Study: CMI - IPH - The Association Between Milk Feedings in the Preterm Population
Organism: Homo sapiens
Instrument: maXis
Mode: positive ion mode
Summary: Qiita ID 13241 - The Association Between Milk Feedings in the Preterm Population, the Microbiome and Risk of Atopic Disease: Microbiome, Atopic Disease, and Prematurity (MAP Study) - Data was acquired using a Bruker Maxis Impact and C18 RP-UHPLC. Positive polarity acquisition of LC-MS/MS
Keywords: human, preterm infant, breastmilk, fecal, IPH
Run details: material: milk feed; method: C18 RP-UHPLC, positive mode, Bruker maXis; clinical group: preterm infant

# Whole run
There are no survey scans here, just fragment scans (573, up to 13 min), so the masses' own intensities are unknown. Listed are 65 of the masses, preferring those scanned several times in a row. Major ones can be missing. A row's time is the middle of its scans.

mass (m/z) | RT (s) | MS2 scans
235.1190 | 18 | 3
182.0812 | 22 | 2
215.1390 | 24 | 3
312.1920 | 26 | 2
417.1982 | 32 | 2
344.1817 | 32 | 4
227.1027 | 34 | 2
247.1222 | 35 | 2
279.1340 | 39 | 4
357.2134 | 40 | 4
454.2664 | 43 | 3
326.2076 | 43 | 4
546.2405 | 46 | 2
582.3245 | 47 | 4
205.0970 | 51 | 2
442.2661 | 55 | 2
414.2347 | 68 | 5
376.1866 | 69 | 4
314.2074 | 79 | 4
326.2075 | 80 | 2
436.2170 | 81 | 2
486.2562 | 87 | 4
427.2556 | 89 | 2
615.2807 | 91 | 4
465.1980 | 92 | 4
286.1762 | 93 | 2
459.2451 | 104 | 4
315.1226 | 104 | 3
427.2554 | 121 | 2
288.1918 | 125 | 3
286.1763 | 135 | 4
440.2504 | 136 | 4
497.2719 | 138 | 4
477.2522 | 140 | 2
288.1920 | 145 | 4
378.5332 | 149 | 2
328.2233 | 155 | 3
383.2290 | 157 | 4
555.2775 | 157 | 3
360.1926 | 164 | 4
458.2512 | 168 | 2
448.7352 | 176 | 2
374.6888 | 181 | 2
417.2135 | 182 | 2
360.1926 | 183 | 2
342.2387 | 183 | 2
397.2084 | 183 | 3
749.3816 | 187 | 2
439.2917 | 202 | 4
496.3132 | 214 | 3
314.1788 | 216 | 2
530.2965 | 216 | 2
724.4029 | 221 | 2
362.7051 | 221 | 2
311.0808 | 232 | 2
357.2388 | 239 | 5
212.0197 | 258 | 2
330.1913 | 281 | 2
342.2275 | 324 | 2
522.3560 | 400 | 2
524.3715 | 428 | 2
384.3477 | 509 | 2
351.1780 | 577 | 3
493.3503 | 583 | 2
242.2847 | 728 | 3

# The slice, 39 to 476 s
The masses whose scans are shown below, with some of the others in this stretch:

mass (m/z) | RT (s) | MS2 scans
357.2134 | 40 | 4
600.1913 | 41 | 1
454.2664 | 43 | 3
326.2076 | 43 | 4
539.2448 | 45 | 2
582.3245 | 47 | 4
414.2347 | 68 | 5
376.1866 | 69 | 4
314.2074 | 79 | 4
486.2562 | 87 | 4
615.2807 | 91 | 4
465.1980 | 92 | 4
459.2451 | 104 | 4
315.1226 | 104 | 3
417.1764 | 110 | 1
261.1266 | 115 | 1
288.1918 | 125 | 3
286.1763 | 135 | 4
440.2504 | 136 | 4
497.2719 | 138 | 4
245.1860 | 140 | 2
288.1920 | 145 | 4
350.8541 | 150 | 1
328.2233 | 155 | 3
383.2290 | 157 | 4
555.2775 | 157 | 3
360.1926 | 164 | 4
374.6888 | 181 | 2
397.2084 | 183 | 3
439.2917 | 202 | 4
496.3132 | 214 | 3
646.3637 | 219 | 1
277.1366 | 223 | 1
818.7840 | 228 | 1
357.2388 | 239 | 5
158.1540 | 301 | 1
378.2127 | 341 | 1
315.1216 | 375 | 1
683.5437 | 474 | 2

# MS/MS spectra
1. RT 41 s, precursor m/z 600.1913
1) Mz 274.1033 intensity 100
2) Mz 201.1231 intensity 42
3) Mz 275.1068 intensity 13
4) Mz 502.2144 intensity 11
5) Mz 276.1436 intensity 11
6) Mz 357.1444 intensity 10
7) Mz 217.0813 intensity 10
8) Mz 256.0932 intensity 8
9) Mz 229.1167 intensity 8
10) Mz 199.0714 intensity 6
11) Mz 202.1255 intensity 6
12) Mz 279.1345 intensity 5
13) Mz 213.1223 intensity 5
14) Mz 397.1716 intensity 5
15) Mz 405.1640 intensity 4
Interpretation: Likely formula C20H34N5O14P ([M+H]+, ion C20H35N5O14P+). (p = 0.90). Class: Polypeptides. A better scan would help confirm this.
Assigned peaks:
- 199.0714: C8H11N2O4+
- 201.1231: C9H17N2O3+
- 256.0932: C10H14N3O5+
- 274.1033: C10H16N3O6+
- 276.1436: C6H23N5O5P+
- 279.1345: C14H19N2O4+
- 357.1444: C19H21N2O5+
- 405.1640: C13H30N2O10P+ (loss of C7H5N3O4)
- 502.2144: C20H32N5O10+ (loss of H3PO4)

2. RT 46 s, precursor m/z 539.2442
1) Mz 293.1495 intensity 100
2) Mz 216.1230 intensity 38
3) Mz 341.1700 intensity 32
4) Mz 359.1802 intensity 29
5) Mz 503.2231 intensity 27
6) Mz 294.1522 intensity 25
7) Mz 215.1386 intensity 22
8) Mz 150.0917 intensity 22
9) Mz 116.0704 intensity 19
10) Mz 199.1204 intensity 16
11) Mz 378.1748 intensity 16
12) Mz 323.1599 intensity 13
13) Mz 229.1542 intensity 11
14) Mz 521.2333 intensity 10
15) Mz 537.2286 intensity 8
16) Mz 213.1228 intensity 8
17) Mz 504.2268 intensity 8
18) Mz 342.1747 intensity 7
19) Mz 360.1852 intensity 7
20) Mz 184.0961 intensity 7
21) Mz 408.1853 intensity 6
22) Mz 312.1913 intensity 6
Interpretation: Likely formula C22H38N2O13 ([M+H]+, ion C22H39N2O13+). (p = 0.88).
Assigned peaks:
- 116.0704: C5H10NO2+
- 150.0917: C9H12NO+
- 213.1228: C10H17N2O3+
- 215.1386: C10H19N2O3+
- 216.1230: C10H18NO4+
- 229.1542: C11H21N2O3+
- 293.1495: C15H21N2O4+
- 503.2231: C22H35N2O11+ (loss of 2 H2O)
- 521.2333: C22H37N2O12+ (loss of H2O)

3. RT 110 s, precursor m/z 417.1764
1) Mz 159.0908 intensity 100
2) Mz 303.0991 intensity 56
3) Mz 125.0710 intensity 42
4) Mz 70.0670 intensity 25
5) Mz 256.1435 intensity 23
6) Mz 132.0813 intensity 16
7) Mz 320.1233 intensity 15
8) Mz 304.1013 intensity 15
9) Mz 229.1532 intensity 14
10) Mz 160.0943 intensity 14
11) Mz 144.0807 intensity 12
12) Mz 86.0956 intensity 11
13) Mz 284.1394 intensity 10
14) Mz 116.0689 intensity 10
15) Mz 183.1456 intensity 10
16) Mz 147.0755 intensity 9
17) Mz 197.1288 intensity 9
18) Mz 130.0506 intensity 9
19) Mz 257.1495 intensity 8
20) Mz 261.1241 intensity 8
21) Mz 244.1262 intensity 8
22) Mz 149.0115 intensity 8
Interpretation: Composition C20H25N4O6+; not identified further.

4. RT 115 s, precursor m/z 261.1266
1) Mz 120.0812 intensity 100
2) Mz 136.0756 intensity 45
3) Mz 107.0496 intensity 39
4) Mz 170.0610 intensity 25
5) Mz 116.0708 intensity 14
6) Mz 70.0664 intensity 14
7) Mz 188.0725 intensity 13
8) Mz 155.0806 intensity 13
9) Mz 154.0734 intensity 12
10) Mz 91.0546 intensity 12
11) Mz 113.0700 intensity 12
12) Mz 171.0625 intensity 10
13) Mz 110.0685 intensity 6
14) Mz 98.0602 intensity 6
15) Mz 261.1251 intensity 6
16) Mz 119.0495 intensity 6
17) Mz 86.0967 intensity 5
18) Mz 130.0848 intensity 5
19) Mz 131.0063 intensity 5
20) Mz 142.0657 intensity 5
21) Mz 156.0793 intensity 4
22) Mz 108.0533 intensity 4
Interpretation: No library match. Tentative formulas, best first: C11H21N2O3S+ 0.34. By mass alone: 116.0708 C5H10NO2+, 107.0496 C7H7O+, 98.0602 C5H8NO+, 91.0546 C7H7+, 86.0967 C5H12N+.

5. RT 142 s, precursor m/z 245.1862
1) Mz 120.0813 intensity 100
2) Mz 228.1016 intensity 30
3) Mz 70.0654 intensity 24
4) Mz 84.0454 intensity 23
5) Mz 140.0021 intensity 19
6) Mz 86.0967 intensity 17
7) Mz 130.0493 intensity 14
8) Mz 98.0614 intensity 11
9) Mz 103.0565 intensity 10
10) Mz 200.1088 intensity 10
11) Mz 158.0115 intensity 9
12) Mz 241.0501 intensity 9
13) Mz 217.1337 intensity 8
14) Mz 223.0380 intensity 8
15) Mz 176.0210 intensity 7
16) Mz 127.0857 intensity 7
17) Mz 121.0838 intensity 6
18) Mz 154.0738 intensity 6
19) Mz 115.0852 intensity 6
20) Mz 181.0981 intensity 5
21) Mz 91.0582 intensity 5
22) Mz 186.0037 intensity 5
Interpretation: Ion formula probably C12H25N2O3+. This spectrum alone may not be enough to confirm it. (p = 0.84).
Candidates for C12H24N2O3 [M+H]+, with the chance of each:
- 0.08 6-amino-2-(hexanoylamino)hexanoic acid, CCCCCC(=O)NC(CCCCN)C(=O)O
- 0.03 Ornithine-C7:0, CCCCCCC(=O)NC(CCCN)C(=O)O
- 0.89 something else
Assigned peaks:
- 70.0654: C4H8N+ (loss of C8H17NO3)
- 84.0454: C4H6NO+ (loss of C8H19NO2)
- 86.0967: C5H12N+ (loss of C7H13NO3)
- 120.0813: C8H10N+
- 130.0493: C5H8NO3+ (loss of C7H17N)

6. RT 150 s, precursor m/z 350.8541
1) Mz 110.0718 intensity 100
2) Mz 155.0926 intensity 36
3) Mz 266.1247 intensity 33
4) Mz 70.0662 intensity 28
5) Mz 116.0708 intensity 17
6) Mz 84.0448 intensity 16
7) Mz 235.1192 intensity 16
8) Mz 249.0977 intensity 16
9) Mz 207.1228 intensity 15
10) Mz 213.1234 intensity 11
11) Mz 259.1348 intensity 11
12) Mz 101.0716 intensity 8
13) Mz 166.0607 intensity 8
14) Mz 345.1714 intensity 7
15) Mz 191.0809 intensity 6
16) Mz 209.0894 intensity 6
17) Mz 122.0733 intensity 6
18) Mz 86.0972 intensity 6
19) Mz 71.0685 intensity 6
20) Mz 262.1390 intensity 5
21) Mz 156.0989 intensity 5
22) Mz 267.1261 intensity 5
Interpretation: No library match. Formula: undetermined. By mass alone: 116.0708 C5H10NO2+, 110.0718 C5H8N3+, 101.0716 C4H9N2O+, 84.0448 C4H6NO+. Often a marker: 110.0718 (histidine immonium), 84.0448 (glutamate or glutamine fragment); isomers are possible.

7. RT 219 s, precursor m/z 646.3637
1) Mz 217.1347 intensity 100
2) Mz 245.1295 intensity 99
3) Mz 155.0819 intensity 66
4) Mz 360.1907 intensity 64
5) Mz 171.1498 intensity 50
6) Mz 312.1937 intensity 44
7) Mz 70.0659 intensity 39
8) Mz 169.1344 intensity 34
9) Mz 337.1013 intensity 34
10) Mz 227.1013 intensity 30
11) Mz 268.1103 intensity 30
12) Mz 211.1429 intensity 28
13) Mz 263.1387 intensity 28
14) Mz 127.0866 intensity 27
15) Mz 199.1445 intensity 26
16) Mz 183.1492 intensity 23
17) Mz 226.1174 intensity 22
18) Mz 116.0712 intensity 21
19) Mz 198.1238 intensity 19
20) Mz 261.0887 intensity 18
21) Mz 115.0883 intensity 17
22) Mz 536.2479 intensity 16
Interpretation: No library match. Formula: undetermined. By mass alone: 171.1498 C9H19N2O+, 169.1344 C9H17N2O+, 155.0819 C7H11N2O2+, 127.0866 C6H11N2O+, 116.0712 C5H10NO2+.

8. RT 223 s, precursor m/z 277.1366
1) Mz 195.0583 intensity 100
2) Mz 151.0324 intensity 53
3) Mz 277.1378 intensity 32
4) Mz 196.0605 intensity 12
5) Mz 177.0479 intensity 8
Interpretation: Likely formula C15H20N2OS ([M+H]+, ion C15H21N2OS+). (p = 0.74).
Candidates for C15H20N2OS [M+H]+, with the chance of each:
- 0.36 2-(2-cyclohexylsulfanylbenzimidazol-1-yl)ethanol, OCCn1c(SC2CCCCC2)nc2ccccc21
- 0.64 something else
Assigned peaks:
- 151.0324: C7H7N2S+ (loss of C8H14O)
- 177.0479: C9H9N2S+ (loss of C6H12O)
- 195.0583: C9H11N2OS+ (loss of C6H10)
- 277.1378: C15H21N2OS+ precursor

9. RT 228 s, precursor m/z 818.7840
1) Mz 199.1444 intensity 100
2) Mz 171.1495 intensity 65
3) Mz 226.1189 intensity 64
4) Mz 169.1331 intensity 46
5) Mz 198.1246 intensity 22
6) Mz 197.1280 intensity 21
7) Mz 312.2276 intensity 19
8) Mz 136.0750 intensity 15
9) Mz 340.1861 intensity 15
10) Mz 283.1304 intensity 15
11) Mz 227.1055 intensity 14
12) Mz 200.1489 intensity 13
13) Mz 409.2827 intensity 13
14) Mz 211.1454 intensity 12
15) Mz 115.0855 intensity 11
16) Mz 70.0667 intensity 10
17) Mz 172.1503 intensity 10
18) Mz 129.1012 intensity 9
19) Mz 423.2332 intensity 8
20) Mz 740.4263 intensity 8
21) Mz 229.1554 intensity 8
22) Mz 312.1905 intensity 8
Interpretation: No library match. Formula: undetermined. By mass alone: 171.1495 C9H19N2O+.

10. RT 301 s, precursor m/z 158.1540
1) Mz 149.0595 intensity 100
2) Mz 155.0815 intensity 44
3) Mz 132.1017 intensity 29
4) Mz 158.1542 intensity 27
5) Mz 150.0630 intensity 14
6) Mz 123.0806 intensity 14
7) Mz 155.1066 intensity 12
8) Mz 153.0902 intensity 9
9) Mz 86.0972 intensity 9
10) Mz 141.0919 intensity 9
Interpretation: Ion formula probably C9H20NO+. Much of the strong signal is not assigned to this ion.

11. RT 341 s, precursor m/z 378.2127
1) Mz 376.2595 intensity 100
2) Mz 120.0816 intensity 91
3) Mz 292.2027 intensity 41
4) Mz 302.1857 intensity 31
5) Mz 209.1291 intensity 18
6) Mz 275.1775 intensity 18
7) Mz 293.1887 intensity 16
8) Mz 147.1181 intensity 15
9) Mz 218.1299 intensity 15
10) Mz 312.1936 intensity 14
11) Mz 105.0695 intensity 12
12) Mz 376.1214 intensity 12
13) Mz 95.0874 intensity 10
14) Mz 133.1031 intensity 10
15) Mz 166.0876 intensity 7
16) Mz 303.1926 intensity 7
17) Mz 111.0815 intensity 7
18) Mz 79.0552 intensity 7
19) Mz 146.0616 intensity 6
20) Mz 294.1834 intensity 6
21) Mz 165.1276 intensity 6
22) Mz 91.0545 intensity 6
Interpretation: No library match. Formula: undetermined. By mass alone: 165.1276 C11H17O+, 120.0816 C8H10N+, 105.0695 C8H9+, 91.0545 C7H7+. Often a marker: 120.0816 (phenylalanine immonium); isomers are possible.

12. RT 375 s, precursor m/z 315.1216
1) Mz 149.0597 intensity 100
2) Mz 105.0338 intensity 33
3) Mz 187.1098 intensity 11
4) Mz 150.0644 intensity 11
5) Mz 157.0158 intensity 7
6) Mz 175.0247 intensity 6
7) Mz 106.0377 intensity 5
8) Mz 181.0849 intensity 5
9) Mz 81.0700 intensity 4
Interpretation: Likely Diethylene glycol dibenzoate, O=C(OCCOCCOC(=O)c1ccccc1)c1ccccc1 or a close isomer (C18H18O5, [M+H]+). (p = 0.87).
Candidates for C18H18O5 [M+H]+, with the chance of each:
- 0.41 Diethylene glycol dibenzoate, O=C(OCCOCCOC(=O)c1ccccc1)c1ccccc1
- 0.59 something else
Assigned peaks:
- 81.0700: C6H9+
- 105.0338: C7H5O+
- 149.0597: C9H9O2+ (loss of C9H10O3)

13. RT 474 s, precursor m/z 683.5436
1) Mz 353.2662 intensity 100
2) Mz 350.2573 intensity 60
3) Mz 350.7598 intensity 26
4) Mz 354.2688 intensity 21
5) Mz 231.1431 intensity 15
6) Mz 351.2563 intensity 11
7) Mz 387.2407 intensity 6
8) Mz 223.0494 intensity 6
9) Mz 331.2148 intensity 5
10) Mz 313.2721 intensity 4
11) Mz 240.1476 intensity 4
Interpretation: Composition C38H76NaO8+; not identified further.

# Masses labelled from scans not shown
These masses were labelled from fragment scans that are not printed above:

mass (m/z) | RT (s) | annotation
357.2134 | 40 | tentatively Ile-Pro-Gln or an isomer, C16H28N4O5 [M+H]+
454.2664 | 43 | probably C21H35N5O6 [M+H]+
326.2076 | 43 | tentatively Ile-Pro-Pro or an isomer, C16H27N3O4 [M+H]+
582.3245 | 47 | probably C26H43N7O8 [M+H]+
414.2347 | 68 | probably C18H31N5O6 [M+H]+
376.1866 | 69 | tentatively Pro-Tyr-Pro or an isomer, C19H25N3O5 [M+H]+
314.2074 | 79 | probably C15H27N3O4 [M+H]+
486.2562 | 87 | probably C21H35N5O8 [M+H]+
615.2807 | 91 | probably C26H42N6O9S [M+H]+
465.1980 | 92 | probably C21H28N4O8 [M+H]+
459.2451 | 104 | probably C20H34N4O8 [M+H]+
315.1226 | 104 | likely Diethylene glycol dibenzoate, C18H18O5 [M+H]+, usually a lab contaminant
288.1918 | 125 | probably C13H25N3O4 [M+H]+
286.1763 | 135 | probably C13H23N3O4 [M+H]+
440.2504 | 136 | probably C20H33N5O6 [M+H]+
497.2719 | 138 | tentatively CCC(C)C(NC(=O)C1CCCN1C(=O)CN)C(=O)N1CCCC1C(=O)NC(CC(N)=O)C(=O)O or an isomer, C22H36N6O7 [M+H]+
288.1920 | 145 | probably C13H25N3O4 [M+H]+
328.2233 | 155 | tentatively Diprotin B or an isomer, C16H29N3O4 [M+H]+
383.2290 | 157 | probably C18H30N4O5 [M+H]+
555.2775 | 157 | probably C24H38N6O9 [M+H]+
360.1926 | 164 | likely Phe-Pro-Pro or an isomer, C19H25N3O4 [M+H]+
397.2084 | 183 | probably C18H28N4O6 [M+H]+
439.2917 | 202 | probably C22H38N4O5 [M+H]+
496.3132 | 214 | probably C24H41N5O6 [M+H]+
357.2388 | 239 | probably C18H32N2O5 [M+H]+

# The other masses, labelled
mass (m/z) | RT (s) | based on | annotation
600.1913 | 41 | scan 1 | probably C20H34N5O14P [M+H]+
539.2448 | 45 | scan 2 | probably C22H38N2O13 [M+H]+
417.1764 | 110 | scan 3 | probably C20H25N4O6+
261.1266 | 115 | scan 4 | unlabelled
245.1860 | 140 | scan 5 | tentatively C12H25N2O3+
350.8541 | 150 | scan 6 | unlabelled
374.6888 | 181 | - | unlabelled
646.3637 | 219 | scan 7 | unlabelled
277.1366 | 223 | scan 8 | probably C15H20N2OS [M+H]+
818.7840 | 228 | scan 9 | unlabelled
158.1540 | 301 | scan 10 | tentatively C9H20NO+ (the spectrum may be mixed)
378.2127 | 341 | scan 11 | unlabelled
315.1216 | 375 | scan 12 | likely Diethylene glycol dibenzoate or an isomer, C18H18O5 [M+H]+, usually a lab contaminant
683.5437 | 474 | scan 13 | probably C38H76NaO8+